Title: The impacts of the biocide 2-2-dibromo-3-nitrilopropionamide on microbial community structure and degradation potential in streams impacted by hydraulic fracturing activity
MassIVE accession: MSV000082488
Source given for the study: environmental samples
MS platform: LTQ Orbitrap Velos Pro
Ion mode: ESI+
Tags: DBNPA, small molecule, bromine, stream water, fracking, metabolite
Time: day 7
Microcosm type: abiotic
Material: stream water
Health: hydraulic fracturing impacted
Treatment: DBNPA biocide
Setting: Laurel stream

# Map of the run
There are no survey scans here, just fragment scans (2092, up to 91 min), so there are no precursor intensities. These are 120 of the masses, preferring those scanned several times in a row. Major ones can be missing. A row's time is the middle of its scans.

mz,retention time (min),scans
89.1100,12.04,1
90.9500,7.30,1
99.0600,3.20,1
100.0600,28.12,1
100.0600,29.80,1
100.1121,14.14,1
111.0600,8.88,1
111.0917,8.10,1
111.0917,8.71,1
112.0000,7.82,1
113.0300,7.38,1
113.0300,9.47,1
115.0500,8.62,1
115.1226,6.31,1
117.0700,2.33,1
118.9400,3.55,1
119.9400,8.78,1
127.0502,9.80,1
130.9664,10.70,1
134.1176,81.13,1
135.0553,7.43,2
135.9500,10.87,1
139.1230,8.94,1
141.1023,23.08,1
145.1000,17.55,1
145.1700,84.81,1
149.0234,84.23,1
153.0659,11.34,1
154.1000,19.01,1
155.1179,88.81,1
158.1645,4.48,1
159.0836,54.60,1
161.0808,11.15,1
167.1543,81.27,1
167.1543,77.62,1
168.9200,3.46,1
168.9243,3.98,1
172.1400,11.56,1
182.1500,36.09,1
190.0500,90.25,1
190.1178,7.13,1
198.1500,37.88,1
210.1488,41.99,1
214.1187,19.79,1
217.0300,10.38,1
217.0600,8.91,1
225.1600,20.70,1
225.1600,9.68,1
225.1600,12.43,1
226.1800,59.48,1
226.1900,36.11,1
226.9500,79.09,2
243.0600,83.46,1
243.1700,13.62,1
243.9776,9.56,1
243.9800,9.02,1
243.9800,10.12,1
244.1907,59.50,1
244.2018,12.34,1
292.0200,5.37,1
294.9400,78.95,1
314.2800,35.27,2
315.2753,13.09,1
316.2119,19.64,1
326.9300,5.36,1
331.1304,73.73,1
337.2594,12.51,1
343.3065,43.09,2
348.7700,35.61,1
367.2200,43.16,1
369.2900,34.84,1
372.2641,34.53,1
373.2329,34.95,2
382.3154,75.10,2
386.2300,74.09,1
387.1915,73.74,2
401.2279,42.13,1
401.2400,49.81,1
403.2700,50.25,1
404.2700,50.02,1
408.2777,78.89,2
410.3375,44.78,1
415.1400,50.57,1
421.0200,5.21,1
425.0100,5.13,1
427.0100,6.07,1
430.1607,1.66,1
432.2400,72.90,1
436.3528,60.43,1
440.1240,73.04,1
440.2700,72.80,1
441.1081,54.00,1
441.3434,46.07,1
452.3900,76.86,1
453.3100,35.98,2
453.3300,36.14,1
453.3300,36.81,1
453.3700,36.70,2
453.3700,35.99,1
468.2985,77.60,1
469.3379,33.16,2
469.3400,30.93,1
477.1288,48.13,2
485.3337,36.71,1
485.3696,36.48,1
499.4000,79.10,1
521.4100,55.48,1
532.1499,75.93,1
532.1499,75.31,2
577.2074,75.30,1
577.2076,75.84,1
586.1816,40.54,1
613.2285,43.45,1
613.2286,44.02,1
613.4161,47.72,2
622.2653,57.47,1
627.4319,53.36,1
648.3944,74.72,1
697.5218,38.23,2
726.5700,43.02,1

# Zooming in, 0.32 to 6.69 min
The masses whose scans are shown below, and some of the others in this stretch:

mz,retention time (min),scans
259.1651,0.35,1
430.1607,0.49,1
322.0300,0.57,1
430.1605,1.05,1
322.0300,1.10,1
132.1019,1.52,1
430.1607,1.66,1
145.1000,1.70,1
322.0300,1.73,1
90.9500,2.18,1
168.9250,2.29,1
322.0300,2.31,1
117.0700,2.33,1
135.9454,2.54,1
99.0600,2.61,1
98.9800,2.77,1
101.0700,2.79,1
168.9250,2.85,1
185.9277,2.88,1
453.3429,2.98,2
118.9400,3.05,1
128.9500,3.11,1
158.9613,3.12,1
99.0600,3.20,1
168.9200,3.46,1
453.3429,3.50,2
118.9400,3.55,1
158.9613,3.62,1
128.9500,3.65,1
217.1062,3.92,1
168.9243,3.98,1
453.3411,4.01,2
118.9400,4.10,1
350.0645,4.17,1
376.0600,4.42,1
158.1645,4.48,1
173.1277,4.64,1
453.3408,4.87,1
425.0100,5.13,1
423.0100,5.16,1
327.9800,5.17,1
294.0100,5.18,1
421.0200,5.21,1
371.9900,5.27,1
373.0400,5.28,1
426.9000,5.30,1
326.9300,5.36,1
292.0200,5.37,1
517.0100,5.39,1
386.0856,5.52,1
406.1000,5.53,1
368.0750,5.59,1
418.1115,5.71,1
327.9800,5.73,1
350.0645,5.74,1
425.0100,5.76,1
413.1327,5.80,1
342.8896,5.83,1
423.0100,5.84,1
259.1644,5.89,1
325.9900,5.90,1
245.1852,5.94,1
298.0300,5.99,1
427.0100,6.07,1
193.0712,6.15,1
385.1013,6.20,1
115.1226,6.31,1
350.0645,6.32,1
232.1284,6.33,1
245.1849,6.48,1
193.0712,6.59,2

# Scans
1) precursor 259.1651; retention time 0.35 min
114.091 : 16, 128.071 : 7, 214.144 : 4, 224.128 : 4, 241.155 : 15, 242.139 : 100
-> Likely formula C12H22N2O4 ([M+H]+, ion C12H23N2O4+). (p = 0.93).
Peaks:
242.139 C12H20NO4+
241.155 C12H21N2O3+
224.128 C12H18NO3+
128.071 C6H10NO2+
114.091 C6H12NO+
Ranked candidates for C12H22N2O4 [M+H]+:
NC(=O)CCCCC(=O)NCCCCCC(=O)O (in silico) (0.12)
other (0.88)

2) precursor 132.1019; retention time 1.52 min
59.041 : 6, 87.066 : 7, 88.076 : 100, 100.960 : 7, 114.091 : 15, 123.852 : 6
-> Likely formula C6H13NO2 ([M+H]+, ion C6H14NO2+). (p = 0.94).
Peaks:
114.091 C6H12NO+
88.076 C4H10NO+

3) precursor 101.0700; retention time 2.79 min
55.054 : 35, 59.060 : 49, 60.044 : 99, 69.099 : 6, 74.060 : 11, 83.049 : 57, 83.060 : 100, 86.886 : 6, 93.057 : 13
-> Best ion formula, uncertain: C4H9N2O+. (p = 0.87).
Peaks:
83.060 C4H7N2+
74.060 C3H8NO+
60.044 C2H6NO+
59.060 C2H7N2+

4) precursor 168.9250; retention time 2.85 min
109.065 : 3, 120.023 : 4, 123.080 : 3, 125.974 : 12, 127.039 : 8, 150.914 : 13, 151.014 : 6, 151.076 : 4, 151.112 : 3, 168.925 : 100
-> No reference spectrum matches. No formula scored well. Mass differences fit H2O to 150.914.

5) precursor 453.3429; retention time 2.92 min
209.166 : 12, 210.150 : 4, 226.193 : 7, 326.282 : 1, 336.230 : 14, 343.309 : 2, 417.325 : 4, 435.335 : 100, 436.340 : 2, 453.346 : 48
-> Tentatively O=C1CCCCC(=O)NCCCCCCNC(=O)CCCCC(=O)NCCCCCCN1 (C24H44N4O4, [M+H]+). (p = 0.65).
Peaks:
453.346 precursor
435.335 C24H43N4O3+
210.150 C12H20NO2+
209.166 C12H21N2O+
Ranked candidates for C24H44N4O4 [M+H]+:
O=C1CCCCC(=O)NCCCCCCNC(=O)CCCCC(=O)NCCCCCCN1 (0.65)
O=C1CCCCCNC(=O)CCCCCNC(=O)CCCCCNC(=O)CCCCCN1 (0.08)
other (0.27)

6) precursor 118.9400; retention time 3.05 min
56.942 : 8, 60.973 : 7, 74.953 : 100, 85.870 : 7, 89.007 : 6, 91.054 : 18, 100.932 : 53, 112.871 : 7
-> Likely inorganic or metal-containing ion. (p = 0.80)

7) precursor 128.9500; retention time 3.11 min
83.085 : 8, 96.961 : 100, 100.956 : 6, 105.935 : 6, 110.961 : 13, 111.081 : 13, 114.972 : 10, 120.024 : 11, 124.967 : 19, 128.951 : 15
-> Likely inorganic or metal-containing ion. (p = 0.80)

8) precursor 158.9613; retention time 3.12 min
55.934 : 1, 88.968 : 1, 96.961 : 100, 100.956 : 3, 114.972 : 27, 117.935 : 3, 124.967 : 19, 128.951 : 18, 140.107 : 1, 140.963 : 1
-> Likely salt cluster ion. (p = 0.80)

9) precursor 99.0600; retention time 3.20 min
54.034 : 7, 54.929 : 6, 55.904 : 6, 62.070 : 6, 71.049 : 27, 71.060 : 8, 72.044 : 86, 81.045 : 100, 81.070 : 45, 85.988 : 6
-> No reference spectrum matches. No formula scored well.

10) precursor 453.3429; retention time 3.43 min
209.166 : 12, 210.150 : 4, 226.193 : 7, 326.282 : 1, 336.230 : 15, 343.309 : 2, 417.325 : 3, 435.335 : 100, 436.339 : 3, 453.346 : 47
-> Tentatively O=C1CCCCC(=O)NCCCCCCNC(=O)CCCCC(=O)NCCCCCCN1 (C24H44N4O4, [M+H]+). (p = 0.65).
Peaks:
453.346 precursor
435.335 C24H43N4O3+
209.166 C12H21N2O+
Ranked candidates for C24H44N4O4 [M+H]+:
O=C1CCCCC(=O)NCCCCCCNC(=O)CCCCC(=O)NCCCCCCN1 (0.65)
O=C1CCCCCNC(=O)CCCCCNC(=O)CCCCCNC(=O)CCCCCN1 (0.08)
other (0.27)

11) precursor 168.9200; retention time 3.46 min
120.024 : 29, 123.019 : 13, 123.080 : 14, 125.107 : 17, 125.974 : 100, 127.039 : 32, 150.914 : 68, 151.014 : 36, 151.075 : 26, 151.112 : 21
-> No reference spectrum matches. No formula scored well.

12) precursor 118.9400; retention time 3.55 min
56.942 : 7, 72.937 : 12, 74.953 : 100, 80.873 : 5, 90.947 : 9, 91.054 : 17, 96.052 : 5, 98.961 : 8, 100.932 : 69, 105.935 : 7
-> Likely inorganic or metal-containing ion. (p = 0.80)

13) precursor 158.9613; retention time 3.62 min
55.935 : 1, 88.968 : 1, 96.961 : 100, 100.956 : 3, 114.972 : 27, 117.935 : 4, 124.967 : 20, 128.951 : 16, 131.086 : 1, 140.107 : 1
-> Likely salt cluster ion. (p = 0.80)

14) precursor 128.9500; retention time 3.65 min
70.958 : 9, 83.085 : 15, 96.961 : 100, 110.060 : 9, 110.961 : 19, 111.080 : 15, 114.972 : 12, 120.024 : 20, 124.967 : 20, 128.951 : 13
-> Likely inorganic or metal-containing ion. (p = 0.80)

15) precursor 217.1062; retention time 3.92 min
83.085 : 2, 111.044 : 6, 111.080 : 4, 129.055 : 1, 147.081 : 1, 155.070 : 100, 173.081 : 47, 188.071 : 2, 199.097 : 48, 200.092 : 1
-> Best ion formula, uncertain: C10H17O5+. The call may need more than this one scan. (p = 0.76).
Peaks:
199.097 C10H15O4+
173.081 C8H13O4+
155.070 C8H11O3+
111.080 C7H11O+
111.044 C6H7O2+
Ranked candidates:
bis(2-hydroxyethyl) hexanedioate, O=C(CCCCC(=O)OCCO)OCCO as [M+H-H2O]+ (0.10)
Lactone G (AA-DEG), O=C1CCCCC(=O)OCCOCCO1 as [M+H]+ (0.10)
6-[2-(2-hydroxyethoxy)ethoxy]-6-oxohexanoic acid, O=C(O)CCCCC(=O)OCCOCCO as [M+H-H2O]+ (0.07)
other (0.73)

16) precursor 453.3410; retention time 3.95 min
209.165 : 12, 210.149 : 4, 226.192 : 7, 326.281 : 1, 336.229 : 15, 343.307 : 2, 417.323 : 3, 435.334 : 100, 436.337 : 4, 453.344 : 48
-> Tentatively O=C1CCCCC(=O)NCCCCCCNC(=O)CCCCC(=O)NCCCCCCN1 (C24H44N4O4, [M+H]+). (p = 0.65).
Peaks:
453.344 precursor
435.334 C24H43N4O3+
336.229 C18H30N3O3+
226.192 C12H24N3O+
210.149 C12H20NO2+
209.165 C12H21N2O+
Ranked candidates for C24H44N4O4 [M+H]+:
O=C1CCCCC(=O)NCCCCCCNC(=O)CCCCC(=O)NCCCCCCN1 (0.65)
O=C1CCCCCNC(=O)CCCCCNC(=O)CCCCCNC(=O)CCCCCN1 (0.08)
other (0.27)

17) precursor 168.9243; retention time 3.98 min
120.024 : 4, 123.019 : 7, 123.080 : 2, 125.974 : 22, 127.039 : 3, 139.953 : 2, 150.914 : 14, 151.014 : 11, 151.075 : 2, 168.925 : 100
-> Likely iron adduct ion: FeCH5O4S+. This scan alone may not settle the call. (p = 0.72)

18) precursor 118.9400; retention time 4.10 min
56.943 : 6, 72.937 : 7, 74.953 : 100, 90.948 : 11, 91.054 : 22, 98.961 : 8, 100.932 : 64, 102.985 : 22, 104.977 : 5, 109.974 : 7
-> Likely inorganic or metal-containing ion. (p = 0.80)

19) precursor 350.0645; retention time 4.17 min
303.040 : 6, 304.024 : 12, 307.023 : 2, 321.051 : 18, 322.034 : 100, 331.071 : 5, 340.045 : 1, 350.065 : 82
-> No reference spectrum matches. Tentative formulas, best first: C11H16N3O8S+ 0.17. Mass differences fit C2H4 to 322.034, C2H6O to 304.024.

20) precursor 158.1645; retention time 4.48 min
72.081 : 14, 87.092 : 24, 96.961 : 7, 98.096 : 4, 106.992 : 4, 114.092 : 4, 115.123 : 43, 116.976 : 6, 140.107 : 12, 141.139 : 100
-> Likely formula C8H19N3 ([M+H]+, ion C8H20N3+). (p = 0.92).
Peaks:
141.139 C8H17N2+
115.123 C6H15N2+
98.096 C6H12N+
87.092 C4H11N2+
72.081 C4H10N+
Ranked candidates for C8H19N3 [M+H]+:
1,4,7-Triazacycloundecane, C1CCNCCNCCNC1 (0.09)
N=CCCCNCCCCN (in silico) (0.05)
other (0.86)

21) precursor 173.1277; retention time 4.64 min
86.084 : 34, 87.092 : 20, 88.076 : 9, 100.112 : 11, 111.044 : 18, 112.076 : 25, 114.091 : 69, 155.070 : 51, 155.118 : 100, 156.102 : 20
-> Likely formula C8H16N2O2 ([M+H]+, ion C8H17N2O2+). (p = 0.81).
Peaks:
156.102 C8H14NO2+
155.118 C8H15N2O+
114.091 C6H12NO+
112.076 C6H10NO+
100.112 C6H14N+
88.076 C4H10NO+
87.092 C4H11N2+

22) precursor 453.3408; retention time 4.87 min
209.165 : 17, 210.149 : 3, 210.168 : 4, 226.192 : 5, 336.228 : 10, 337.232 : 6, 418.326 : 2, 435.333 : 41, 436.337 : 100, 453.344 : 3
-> The ion is C24H45N4O4+.

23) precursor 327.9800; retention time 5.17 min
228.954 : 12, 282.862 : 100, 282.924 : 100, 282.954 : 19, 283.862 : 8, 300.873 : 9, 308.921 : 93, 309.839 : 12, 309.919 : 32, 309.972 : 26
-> Likely inorganic or metal-containing ion. (p = 0.80)

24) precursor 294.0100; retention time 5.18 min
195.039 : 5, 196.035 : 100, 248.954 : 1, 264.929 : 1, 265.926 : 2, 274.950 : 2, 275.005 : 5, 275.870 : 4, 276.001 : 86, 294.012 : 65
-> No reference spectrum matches. No formula scored well. Mass differences fit H2O to 276.001, H3PO4 to 196.035.

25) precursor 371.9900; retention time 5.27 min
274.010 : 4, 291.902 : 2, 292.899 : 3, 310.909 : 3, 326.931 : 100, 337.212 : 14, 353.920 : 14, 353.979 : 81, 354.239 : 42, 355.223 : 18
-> Likely inorganic or metal-containing ion. (p = 0.80)

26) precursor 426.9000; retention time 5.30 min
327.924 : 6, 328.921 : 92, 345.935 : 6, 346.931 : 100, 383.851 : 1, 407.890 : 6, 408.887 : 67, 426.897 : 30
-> Likely inorganic or metal-containing ion. (p = 0.80)

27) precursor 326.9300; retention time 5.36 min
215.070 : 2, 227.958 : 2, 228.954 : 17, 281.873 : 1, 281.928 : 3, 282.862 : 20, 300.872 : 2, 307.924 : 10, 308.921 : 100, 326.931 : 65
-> Likely inorganic or metal-containing ion. (p = 0.80)

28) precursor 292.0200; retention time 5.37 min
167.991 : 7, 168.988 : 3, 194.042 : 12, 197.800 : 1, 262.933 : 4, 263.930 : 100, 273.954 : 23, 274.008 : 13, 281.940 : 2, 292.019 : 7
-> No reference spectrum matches. No formula scored well. Mass differences fit H2O to 274.008, H3PO4 to 194.042.

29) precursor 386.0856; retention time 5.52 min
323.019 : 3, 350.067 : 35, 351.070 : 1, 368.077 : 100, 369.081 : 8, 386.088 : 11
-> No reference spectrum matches. No formula scored well. Mass differences fit H2O to 368.077, 2 H2O to 350.067.

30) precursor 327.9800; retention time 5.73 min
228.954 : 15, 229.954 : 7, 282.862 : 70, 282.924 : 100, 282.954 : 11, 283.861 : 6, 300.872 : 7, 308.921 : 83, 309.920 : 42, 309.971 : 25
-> Likely inorganic or metal-containing ion. (p = 0.80)

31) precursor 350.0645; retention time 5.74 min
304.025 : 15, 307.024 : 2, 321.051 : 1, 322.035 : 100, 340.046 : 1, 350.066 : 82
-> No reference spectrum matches. Tentative formulas, best first: C19H12NO6+ 0.28. Mass differences fit C2H4 to 322.035, C2H6O to 304.025.

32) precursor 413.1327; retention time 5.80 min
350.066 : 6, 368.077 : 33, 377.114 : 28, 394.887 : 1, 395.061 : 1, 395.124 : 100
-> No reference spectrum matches. Tentative formulas, best first: C21H21N2O7+ 0.50. Top candidate: [M+H]+ of C21H20N2O7. Assuming C21H21N2O7+: peaks explained: 395.124 C21H19N2O6+, 377.114 C21H17N2O5+, 368.077 C19H14NO7+, 350.066 C19H12NO6+. Mass differences fit H2O to 395.124, 2 H2O to 377.114, C2H7N to 368.077.

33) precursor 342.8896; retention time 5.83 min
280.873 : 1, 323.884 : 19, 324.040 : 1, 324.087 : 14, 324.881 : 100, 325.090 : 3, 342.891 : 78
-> Likely inorganic or metal-containing ion. (p = 0.80)

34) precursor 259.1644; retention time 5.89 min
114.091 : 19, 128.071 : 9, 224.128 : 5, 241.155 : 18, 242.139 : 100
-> Likely formula C12H22N2O4 ([M+H]+, ion C12H23N2O4+). (p = 0.93).
Peaks:
242.139 C12H20NO4+
241.155 C12H21N2O3+
224.128 C12H18NO3+
128.071 C6H10NO2+
114.091 C6H12NO+
Ranked candidates for C12H22N2O4 [M+H]+:
NC(=O)CCCCC(=O)NCCCCCC(=O)O (in silico) (0.12)
other (0.88)

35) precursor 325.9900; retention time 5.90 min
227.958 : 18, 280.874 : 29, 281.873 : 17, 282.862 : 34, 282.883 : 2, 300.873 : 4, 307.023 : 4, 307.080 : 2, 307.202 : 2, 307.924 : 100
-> Likely inorganic or metal-containing ion. (p = 0.80)

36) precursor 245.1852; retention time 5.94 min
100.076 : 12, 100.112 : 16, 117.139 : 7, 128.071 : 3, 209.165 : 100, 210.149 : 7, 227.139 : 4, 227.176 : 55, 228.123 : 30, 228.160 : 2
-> Likely formula C12H24N2O3 ([M+H]+, ion C12H25N2O3+). (p = 0.95).
Peaks:
227.176 C12H23N2O2+
210.149 C12H20NO2+
209.165 C12H21N2O+
117.139 C6H17N2+
100.112 C6H14N+
100.076 C5H10NO+
Ranked candidates for C12H24N2O3 [M+H]+:
6-(6-aminohexylamino)-6-oxohexanoic acid, NCCCCCCNC(=O)CCCCC(=O)O (in silico) (0.14)
other (0.86)

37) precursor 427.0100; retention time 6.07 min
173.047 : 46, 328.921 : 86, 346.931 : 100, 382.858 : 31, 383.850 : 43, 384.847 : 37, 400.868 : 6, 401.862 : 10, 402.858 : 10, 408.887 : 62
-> Likely inorganic or metal-containing ion. (p = 0.80)

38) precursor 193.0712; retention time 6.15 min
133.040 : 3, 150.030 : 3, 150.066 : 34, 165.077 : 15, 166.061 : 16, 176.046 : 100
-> Likely formula C8H8N4O2 ([M+H]+, ion C8H9N4O2+). (p = 0.77).
Peaks:
176.046 C8H6N3O2+
166.061 C7H8N3O2+
165.077 C7H9N4O+
150.066 C7H8N3O+

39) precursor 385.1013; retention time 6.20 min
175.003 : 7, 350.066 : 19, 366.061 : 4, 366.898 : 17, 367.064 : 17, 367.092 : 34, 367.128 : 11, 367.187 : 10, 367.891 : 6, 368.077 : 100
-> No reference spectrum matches. Tentative formulas, best first: C11H21N4O9S+ 0.18. Mass differences fit NH3 to 368.077, H2O to 367.092, H2O + NH3 to 350.066.

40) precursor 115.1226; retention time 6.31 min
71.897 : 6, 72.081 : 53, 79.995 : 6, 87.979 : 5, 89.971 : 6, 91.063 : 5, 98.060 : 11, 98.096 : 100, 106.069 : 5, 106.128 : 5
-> Best ion formula, uncertain: C6H15N2+. The call may need more than this one scan. (p = 0.73).
Peaks:
98.096 C6H12N+
72.081 C4H10N+

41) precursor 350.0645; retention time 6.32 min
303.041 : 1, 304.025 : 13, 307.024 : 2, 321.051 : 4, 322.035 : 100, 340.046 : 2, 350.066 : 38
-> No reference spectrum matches. Tentative formulas, best first: C11H16N3O8S+ 0.15. Mass differences fit C2H4 to 322.035, C2H6O to 304.025.

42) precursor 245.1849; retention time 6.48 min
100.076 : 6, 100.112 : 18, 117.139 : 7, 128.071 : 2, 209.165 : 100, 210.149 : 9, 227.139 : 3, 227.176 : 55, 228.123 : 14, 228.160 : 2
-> Likely formula C12H24N2O3 ([M+H]+, ion C12H25N2O3+). (p = 0.97).
Peaks:
227.176 C12H23N2O2+
210.149 C12H20NO2+
209.165 C12H21N2O+
117.139 C6H17N2+
100.112 C6H14N+
100.076 C5H10NO+
Ranked candidates for C12H24N2O3 [M+H]+:
6-(6-aminohexylamino)-6-oxohexanoic acid, NCCCCCCNC(=O)CCCCC(=O)O (in silico) (0.14)
other (0.86)

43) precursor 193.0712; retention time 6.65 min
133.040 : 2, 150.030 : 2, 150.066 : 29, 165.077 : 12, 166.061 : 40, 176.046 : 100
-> Likely formula C8H8N4O2 ([M+H]+, ion C8H9N4O2+). (p = 0.77).
Peaks:
176.046 C8H6N3O2+
166.061 C7H8N3O2+
165.077 C7H9N4O+
150.066 C7H8N3O+

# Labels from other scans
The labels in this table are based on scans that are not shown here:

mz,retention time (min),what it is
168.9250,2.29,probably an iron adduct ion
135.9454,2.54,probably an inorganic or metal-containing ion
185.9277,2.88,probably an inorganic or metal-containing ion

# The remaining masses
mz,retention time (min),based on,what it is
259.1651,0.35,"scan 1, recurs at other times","probably C12H22N2O4 [M+H]+ (perhaps background, or a peak's tail)"
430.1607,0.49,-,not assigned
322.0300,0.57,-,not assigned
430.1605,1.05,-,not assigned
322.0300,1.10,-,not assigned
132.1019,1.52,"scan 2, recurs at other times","probably C6H13NO2 [M+H]+ (perhaps background, or a peak's tail)"
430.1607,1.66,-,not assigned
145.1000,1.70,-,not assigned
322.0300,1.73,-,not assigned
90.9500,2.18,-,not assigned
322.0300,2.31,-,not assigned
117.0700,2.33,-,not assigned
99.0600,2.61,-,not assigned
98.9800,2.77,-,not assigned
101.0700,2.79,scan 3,tentatively C4H9N2O+
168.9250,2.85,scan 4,not assigned
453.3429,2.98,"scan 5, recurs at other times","tentatively O=C1CCCCC(=O)NCCCCCCNC(=O)CCCCC(=O)NCCCCCCN1, C24H44N4O4 [M+H]+, usually a lab contaminant (perhaps background, or a peak's tail)"
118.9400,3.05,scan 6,probably an inorganic or metal-containing ion
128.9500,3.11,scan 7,probably an inorganic or metal-containing ion
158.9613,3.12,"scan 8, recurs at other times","probably a salt cluster ion (perhaps background, or a peak's tail)"
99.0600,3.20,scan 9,not assigned
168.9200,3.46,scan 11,not assigned
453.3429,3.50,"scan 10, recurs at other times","tentatively O=C1CCCCC(=O)NCCCCCCNC(=O)CCCCC(=O)NCCCCCCN1, C24H44N4O4 [M+H]+, usually a lab contaminant (perhaps background, or a peak's tail)"
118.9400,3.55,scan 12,probably an inorganic or metal-containing ion
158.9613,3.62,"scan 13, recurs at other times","probably a salt cluster ion (perhaps background, or a peak's tail)"
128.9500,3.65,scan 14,probably an inorganic or metal-containing ion
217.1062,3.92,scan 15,tentatively C10H17O5+
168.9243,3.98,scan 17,probably an iron adduct ion
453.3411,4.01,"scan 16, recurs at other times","tentatively O=C1CCCCC(=O)NCCCCCCNC(=O)CCCCC(=O)NCCCCCCN1, C24H44N4O4 [M+H]+, usually a lab contaminant (perhaps background, or a peak's tail)"
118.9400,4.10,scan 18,probably an inorganic or metal-containing ion
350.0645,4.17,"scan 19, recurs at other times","not assigned (perhaps background, or a peak's tail)"
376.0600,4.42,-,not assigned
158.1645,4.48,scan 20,probably C8H19N3 [M+H]+
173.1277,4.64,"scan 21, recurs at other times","probably C8H16N2O2 [M+H]+ (perhaps background, or a peak's tail)"
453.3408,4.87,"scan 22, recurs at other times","probably C24H45N4O4+ (perhaps background, or a peak's tail)"
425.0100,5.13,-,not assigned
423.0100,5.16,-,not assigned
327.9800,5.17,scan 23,probably an inorganic or metal-containing ion
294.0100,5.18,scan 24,not assigned
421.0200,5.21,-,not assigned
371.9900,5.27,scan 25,probably an inorganic or metal-containing ion
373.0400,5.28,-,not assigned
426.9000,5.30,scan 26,probably an inorganic or metal-containing ion
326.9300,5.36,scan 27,probably an inorganic or metal-containing ion
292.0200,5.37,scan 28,not assigned
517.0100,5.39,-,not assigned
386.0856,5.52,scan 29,not assigned
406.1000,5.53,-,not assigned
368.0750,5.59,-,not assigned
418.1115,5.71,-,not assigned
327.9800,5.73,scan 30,probably an inorganic or metal-containing ion
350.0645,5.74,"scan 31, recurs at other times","not assigned (perhaps background, or a peak's tail)"
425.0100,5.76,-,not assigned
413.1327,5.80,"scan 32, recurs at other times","not assigned (perhaps background, or a peak's tail)"
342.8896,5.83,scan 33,probably an inorganic or metal-containing ion
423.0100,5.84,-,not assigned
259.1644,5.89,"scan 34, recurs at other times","probably C12H22N2O4 [M+H]+ (perhaps background, or a peak's tail)"
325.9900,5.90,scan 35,probably an inorganic or metal-containing ion
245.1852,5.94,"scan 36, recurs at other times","probably C12H24N2O3 [M+H]+ (perhaps background, or a peak's tail)"
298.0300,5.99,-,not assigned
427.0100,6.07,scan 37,probably an inorganic or metal-containing ion
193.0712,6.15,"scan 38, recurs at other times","probably C8H8N4O2 [M+H]+ (perhaps background, or a peak's tail)"
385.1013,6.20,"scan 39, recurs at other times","not assigned (perhaps background, or a peak's tail)"
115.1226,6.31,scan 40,tentatively C6H15N2+
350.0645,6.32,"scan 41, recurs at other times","not assigned (perhaps background, or a peak's tail)"
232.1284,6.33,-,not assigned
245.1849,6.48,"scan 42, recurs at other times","probably C12H24N2O3 [M+H]+ (perhaps background, or a peak's tail)"
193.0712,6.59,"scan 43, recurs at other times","probably C8H8N4O2 [M+H]+ (perhaps background, or a peak's tail)"